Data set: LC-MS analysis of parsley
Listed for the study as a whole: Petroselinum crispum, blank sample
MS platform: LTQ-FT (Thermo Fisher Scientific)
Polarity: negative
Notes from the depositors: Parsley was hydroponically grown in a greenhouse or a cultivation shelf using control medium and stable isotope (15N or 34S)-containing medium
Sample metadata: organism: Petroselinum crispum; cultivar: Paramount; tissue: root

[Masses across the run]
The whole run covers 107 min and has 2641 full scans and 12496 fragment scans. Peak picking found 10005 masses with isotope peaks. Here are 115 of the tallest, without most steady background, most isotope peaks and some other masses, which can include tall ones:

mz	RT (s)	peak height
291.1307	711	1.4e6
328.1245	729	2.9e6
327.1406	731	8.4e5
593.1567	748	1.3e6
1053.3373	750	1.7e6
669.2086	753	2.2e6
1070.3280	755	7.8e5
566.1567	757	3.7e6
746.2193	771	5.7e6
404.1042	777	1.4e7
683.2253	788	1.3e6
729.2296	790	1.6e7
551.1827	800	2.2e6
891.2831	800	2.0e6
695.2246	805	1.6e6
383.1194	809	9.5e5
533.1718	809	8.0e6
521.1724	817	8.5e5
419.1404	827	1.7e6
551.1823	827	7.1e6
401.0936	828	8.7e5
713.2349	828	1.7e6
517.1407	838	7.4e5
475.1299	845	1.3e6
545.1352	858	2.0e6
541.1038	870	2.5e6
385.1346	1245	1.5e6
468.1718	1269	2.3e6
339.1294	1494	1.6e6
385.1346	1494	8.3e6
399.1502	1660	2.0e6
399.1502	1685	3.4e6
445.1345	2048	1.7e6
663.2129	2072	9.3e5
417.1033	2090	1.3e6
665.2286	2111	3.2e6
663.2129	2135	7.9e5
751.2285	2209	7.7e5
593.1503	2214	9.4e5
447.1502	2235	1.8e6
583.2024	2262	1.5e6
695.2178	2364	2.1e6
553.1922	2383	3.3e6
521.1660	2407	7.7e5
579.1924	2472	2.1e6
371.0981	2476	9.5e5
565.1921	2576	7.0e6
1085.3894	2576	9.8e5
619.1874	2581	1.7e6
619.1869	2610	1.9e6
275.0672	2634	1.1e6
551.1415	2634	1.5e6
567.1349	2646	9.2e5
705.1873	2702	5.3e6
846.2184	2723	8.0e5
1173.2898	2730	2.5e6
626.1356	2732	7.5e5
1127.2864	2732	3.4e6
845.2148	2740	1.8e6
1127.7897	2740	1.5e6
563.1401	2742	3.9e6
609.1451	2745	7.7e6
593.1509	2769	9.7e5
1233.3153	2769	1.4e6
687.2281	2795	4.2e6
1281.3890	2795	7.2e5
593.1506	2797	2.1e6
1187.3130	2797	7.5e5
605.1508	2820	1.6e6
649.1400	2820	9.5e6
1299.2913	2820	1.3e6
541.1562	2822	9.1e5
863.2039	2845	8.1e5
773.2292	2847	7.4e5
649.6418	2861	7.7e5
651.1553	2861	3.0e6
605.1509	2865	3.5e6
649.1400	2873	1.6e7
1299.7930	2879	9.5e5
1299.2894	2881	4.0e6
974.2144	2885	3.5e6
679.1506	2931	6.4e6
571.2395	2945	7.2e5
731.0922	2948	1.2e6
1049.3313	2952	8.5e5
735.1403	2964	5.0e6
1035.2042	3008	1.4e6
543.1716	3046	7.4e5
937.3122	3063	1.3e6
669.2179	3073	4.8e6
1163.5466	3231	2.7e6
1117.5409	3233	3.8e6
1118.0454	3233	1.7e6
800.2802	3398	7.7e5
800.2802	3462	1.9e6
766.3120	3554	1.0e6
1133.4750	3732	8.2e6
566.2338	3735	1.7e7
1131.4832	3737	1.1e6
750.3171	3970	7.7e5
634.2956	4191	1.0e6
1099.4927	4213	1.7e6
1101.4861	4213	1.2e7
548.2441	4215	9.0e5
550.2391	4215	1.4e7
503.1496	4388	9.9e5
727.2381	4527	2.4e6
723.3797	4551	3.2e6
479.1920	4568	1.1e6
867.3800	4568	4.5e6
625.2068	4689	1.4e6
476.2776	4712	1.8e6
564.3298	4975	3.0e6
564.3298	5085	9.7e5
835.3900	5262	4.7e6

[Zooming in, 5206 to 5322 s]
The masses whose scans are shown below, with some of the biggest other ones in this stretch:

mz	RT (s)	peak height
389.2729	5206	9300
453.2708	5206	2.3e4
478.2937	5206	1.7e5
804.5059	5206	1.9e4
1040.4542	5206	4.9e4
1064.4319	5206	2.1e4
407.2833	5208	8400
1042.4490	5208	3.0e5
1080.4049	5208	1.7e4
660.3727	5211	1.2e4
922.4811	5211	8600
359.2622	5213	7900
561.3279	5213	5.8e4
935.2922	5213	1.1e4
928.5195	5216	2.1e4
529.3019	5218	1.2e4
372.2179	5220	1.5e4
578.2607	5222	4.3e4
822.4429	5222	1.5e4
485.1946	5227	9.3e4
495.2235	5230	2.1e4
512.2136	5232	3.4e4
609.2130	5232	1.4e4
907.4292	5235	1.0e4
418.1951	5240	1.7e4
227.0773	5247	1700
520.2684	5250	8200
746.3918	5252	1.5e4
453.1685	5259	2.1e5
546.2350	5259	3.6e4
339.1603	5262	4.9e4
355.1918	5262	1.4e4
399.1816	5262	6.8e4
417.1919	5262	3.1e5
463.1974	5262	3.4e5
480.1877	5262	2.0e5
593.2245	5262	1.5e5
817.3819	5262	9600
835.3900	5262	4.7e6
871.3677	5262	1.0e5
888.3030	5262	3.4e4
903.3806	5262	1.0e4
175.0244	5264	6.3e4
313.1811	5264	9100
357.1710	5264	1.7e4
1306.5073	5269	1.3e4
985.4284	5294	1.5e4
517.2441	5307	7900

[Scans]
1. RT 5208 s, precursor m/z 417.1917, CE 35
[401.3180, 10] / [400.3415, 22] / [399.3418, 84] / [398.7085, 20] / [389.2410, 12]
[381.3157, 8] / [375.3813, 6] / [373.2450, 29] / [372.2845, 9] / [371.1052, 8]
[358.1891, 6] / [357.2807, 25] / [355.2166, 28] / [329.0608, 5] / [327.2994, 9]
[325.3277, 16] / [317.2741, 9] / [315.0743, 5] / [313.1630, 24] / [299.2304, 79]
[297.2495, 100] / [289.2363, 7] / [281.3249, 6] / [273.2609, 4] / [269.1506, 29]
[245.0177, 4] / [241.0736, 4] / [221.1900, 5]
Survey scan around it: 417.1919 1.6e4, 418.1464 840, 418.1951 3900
Best ion formula, uncertain: C23H29O7-. Much of the strong signal is not assigned to this ion.

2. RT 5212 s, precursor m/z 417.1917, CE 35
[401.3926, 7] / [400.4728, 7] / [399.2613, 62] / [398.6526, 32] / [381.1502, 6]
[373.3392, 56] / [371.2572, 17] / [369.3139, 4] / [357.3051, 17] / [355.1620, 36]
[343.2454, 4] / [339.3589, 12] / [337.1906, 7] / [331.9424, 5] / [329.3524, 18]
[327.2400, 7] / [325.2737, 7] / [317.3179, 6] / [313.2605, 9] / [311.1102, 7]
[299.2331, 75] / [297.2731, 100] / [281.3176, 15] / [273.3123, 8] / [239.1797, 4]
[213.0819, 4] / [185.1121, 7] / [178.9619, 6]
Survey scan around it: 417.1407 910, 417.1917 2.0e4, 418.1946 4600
Best ion formula, uncertain: C23H29O7-. Much of the strong signal is not assigned to this ion.

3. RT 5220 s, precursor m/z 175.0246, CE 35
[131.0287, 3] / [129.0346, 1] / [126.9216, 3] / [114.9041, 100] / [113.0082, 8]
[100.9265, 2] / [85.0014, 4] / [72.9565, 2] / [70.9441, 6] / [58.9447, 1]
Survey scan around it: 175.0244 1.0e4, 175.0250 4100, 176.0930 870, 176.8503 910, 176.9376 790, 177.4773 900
Best ion formula, uncertain: C6H7O6-. This scan alone may not settle the call. Much of the strong signal is not assigned to this ion.

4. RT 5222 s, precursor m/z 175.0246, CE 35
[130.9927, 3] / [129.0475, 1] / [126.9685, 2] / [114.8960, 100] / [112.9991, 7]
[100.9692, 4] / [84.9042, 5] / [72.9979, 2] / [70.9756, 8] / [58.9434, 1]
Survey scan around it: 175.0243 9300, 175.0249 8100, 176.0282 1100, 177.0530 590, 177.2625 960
Best ion formula, uncertain: C6H7O6-. This scan alone may not settle the call. Much of the strong signal is not assigned to this ion.

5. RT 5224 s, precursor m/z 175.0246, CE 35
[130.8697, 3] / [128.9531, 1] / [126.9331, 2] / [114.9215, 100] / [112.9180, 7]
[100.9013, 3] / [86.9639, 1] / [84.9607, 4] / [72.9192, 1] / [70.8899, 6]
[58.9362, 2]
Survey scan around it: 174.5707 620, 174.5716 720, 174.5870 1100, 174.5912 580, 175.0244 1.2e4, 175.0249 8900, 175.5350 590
Best ion formula, uncertain: C6H7O6-. This scan alone may not settle the call. Much of the strong signal is not assigned to this ion. The spectrum may be mixed.

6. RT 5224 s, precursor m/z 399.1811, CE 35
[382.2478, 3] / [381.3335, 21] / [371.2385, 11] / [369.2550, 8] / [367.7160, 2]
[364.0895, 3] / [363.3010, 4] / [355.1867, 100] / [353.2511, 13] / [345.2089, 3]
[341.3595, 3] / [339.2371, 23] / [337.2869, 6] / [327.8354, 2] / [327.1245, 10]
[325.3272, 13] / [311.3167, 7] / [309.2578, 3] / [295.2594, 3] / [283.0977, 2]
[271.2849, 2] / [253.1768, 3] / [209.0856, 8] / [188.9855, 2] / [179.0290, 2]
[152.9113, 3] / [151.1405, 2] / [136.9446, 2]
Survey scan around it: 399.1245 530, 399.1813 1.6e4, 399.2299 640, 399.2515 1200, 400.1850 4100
Best ion formula, uncertain: C23H27O6-.

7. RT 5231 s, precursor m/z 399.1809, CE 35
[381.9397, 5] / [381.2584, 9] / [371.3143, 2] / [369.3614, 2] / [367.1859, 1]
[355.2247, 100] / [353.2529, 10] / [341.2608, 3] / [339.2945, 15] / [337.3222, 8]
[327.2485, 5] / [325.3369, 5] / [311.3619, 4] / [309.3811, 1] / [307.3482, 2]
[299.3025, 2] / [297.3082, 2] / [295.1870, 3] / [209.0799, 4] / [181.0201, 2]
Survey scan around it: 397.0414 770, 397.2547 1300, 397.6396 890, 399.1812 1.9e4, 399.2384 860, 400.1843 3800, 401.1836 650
Best ion formula, uncertain: C23H27O6-. Another ion of the same compound would help confirm this. Much of the strong signal is not assigned to this ion.

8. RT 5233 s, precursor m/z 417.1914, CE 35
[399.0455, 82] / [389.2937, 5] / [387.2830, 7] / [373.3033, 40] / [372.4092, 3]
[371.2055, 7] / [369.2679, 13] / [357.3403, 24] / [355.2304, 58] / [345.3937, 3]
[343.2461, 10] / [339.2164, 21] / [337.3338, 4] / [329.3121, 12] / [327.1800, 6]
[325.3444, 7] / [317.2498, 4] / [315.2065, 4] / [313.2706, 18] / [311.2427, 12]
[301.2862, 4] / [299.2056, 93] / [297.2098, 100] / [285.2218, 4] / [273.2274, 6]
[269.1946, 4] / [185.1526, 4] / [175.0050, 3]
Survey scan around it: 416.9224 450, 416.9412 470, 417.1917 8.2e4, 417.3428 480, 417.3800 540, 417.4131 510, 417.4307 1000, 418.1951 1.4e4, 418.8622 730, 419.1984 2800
Best ion formula, uncertain: C23H29O7-. This scan alone may not settle the call. Much of the strong signal is not assigned to this ion.

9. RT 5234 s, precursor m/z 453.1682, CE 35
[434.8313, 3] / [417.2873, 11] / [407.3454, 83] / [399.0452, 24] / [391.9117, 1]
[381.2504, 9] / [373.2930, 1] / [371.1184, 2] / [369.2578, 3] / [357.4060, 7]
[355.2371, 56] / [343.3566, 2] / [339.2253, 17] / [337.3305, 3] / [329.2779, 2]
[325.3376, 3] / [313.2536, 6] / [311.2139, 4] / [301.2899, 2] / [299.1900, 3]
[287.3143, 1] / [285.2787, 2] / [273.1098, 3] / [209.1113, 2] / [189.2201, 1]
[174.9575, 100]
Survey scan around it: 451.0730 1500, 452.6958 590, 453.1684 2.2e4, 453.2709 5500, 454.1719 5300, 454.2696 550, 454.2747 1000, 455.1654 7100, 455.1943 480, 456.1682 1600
This mass peaks at the same time as that of scan 1, and together they fit one molecule, C23H30O7, as [M-H]- there and [M+Cl]- here. That would make the ion C23H30ClO7-.

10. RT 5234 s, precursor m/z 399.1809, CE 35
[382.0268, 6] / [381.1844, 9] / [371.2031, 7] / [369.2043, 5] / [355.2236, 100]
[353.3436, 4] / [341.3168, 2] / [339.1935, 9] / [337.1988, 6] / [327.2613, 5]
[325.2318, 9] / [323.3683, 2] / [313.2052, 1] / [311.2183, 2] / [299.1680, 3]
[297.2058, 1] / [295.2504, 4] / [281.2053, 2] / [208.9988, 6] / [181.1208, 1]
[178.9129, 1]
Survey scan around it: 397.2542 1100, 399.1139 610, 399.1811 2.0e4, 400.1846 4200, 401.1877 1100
Best ion formula, uncertain: C23H27O6-. Another ion of the same compound would help confirm this. Much of the strong signal is not assigned to this ion.

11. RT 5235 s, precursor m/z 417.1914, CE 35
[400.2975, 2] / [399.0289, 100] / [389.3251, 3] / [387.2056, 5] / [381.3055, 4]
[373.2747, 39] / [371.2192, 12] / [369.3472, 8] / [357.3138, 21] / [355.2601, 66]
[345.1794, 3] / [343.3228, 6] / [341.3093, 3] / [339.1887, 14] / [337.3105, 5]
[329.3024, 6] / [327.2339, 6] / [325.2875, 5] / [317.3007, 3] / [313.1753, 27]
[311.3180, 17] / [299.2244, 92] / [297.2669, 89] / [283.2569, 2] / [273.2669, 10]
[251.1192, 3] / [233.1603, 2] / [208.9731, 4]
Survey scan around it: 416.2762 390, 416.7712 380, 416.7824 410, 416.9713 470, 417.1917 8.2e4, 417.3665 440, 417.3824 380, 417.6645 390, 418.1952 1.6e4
Best ion formula, uncertain: C23H29O7-. This scan alone may not settle the call. Much of the strong signal is not assigned to this ion.

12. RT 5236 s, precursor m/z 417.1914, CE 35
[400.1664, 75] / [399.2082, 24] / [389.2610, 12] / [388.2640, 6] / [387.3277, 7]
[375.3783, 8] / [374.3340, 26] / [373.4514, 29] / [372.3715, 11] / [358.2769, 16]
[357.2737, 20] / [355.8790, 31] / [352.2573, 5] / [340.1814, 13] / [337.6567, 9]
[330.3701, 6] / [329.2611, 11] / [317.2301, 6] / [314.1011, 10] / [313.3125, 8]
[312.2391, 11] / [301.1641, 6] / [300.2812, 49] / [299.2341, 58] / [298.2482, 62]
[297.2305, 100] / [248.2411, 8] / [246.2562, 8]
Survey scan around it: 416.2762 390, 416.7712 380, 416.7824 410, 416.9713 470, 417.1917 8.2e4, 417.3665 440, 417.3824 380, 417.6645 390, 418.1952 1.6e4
Best ion formula, uncertain: C23H29O7-. This scan alone may not settle the call. Much of the strong signal is not assigned to this ion.

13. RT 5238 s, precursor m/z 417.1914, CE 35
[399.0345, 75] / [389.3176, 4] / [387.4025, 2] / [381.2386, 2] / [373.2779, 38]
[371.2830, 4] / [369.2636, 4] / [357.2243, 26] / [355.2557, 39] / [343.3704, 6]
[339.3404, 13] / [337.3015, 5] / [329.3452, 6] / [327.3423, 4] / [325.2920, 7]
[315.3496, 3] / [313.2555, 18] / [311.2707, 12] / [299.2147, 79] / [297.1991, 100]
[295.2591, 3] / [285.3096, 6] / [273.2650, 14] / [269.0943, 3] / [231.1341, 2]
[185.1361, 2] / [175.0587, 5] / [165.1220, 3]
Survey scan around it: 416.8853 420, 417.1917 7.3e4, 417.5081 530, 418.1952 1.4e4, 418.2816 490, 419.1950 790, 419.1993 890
Best ion formula, uncertain: C23H29O7-. This scan alone may not settle the call. Much of the strong signal is not assigned to this ion.

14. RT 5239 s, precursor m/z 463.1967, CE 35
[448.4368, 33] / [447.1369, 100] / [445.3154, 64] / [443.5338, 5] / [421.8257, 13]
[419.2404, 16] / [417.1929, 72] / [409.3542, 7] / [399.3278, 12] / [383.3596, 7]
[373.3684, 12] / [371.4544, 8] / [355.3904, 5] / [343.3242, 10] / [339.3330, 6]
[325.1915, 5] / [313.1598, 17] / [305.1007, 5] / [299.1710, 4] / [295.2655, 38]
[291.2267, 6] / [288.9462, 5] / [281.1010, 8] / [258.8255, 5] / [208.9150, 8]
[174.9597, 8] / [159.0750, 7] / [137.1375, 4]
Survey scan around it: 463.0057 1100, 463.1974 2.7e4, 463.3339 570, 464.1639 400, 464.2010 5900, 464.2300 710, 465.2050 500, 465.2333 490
This mass peaks at the same time as that of scan 1, and the two masses fit one molecule, C23H30O7, as [M-H]- there and [M+HCOO]- here. That would make the ion C24H31O9-.

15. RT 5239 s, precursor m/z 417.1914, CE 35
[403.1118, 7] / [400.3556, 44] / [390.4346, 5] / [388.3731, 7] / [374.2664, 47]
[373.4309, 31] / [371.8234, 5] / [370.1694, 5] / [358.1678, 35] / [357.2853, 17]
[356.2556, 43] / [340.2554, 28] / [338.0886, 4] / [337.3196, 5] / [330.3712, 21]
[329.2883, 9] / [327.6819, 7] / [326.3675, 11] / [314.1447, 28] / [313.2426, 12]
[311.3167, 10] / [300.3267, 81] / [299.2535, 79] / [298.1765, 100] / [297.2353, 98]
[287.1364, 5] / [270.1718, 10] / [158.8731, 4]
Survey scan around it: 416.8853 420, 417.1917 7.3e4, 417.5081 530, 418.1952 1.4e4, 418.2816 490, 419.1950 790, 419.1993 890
Best ion formula, uncertain: C23H29O7-. This scan alone may not settle the call. Much of the strong signal is not assigned to this ion.

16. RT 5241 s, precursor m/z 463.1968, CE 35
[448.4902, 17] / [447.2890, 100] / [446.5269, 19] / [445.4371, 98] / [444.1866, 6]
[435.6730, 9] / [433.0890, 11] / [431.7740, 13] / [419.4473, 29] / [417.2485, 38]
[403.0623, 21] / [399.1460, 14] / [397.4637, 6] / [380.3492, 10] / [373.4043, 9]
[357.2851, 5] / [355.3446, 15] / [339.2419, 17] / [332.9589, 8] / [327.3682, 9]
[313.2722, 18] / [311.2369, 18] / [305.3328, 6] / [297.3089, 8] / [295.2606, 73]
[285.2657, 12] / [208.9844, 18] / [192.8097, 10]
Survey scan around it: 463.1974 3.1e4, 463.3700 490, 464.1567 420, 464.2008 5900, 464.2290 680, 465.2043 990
This mass peaks at the same time as that of scan 1, and the two masses fit one molecule, C23H30O7, as [M-H]- there and [M+HCOO]- here. The ion is then C24H31O9-.

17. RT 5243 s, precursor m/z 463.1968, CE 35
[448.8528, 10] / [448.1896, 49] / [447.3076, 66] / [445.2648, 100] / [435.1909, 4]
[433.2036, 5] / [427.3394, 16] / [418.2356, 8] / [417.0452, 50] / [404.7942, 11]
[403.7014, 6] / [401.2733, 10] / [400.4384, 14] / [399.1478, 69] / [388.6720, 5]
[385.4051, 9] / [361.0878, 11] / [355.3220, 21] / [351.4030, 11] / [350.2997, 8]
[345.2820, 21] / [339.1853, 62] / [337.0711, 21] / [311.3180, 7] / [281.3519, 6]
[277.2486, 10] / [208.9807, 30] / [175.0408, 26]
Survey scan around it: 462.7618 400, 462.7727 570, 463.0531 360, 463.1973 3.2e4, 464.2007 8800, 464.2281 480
This mass peaks at the same time as that of scan 1, and the two masses fit one molecule, C23H30O7, as [M-H]- there and [M+HCOO]- here. So this ion is probably C24H31O9-.

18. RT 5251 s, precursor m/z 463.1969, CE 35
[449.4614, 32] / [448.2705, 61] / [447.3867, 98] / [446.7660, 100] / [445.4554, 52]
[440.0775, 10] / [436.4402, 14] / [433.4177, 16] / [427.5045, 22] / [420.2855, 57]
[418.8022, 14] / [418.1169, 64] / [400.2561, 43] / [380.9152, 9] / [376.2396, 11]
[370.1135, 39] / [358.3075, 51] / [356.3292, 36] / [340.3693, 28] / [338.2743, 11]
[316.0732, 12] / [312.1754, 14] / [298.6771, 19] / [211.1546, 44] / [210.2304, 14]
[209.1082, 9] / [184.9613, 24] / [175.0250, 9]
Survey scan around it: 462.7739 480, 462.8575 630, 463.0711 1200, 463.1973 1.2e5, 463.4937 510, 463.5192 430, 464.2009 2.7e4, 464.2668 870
This mass peaks at the same time as that of scan 1, and the two masses fit one molecule, C23H30O7, as [M-H]- there and [M+HCOO]- here. So this ion is probably C24H31O9-.

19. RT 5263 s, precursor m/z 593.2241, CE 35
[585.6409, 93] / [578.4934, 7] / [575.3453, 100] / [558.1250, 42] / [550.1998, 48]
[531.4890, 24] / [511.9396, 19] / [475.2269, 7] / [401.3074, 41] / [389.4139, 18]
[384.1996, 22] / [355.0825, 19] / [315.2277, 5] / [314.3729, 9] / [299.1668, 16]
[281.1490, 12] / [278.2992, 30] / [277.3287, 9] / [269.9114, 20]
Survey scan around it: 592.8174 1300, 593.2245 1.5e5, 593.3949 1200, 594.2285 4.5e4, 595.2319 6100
Best ion formula, uncertain: C29H37O13-. Much of the strong signal is not assigned to this ion.

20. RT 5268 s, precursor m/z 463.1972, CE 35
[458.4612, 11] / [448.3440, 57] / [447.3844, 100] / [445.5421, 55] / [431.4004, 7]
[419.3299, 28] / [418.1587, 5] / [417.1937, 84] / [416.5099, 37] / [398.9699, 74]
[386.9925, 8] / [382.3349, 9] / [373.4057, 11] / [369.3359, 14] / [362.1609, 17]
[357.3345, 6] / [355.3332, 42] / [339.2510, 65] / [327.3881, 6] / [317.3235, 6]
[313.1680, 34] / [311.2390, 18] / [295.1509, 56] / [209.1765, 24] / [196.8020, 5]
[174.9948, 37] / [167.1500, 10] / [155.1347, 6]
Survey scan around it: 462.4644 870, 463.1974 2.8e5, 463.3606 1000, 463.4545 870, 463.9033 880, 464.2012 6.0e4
This mass peaks at the same time as that of scan 1, and the two masses fit one molecule, C23H30O7, as [M-H]- there and [M+HCOO]- here. So this ion is probably C24H31O9-.

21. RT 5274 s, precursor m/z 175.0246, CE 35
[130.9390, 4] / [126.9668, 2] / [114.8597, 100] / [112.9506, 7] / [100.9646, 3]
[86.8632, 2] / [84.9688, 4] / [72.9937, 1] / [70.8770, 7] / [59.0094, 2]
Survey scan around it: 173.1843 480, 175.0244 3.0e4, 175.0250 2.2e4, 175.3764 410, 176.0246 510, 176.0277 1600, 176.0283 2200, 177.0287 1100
Best ion formula, uncertain: C6H7O6-. Much of the strong signal is not assigned to this ion.

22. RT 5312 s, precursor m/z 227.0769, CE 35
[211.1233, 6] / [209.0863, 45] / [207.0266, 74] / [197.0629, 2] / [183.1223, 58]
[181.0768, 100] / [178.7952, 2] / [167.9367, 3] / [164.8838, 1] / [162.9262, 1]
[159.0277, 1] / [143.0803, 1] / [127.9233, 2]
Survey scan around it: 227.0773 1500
Best ion formula, uncertain: C7H15O8-. Much of the strong signal is not assigned to this ion.

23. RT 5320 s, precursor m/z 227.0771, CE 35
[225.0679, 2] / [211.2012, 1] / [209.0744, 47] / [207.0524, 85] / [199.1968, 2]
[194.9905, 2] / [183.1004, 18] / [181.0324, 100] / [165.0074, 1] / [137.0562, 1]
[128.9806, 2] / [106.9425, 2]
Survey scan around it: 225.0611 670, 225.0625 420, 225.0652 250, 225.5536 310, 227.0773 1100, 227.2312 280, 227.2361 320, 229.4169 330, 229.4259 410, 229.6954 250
Best ion formula, uncertain: C7H15O8-. Much of the strong signal is not assigned to this ion.

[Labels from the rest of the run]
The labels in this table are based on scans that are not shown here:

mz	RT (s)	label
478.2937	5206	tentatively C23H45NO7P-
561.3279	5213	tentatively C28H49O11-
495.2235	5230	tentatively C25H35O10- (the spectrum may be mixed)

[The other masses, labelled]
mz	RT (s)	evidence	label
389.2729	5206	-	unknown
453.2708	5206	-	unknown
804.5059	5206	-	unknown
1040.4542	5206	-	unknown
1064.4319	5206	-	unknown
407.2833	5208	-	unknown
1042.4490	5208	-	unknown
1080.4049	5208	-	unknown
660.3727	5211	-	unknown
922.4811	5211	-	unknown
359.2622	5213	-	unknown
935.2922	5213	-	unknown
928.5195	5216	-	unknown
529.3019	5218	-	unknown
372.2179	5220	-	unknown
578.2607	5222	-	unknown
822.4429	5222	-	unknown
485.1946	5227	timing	probably [M+Cl]- of the molecule that gives 495.2235 (tentatively C24H34O8)
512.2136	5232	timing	probably [M+NO3]- of the molecule that gives 495.2235 (tentatively C24H34O8)
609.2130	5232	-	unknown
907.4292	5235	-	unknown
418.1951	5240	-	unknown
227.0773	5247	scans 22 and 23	tentatively C7H15O8- (the spectrum may be mixed)
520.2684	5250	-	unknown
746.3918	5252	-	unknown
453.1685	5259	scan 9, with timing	probably [M+Cl]- of the molecule that gives 463.1974 (tentatively C23H30O7)
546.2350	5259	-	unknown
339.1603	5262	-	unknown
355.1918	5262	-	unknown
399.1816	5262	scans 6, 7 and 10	tentatively C23H27O6-
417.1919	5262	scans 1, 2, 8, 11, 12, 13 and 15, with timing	probably [M-H]- of the molecule that gives 463.1974 (tentatively C23H30O7)
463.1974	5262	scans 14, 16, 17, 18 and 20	tentatively C24H31O9- (the spectrum may be mixed), which with 417.1919, 453.1685 and 480.1877 fits [M+HCOO]- of C23H30O7
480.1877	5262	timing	probably [M+NO3]- of the molecule that gives 463.1974 (tentatively C23H30O7)
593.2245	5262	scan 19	tentatively C29H37O13- (the spectrum may be mixed)
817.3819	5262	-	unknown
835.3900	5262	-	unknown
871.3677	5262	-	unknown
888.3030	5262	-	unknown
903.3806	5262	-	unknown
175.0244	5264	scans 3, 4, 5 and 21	tentatively C6H7O6- (the spectrum may be mixed)
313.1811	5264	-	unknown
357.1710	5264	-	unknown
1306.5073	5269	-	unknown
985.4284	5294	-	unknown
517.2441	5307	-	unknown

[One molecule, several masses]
- At 5230 s, 3 masses probably come from one molecule, C24H34O8: 495.2235 [M+HCOO]-, 485.1946 [M+Cl]- and 512.2136 [M+NO3]-.
- At 5262 s, 4 masses probably come from one molecule, C23H30O7: 463.1974 [M+HCOO]-, 417.1919 [M-H]-, 453.1685 [M+Cl]- and 480.1877 [M+NO3]-.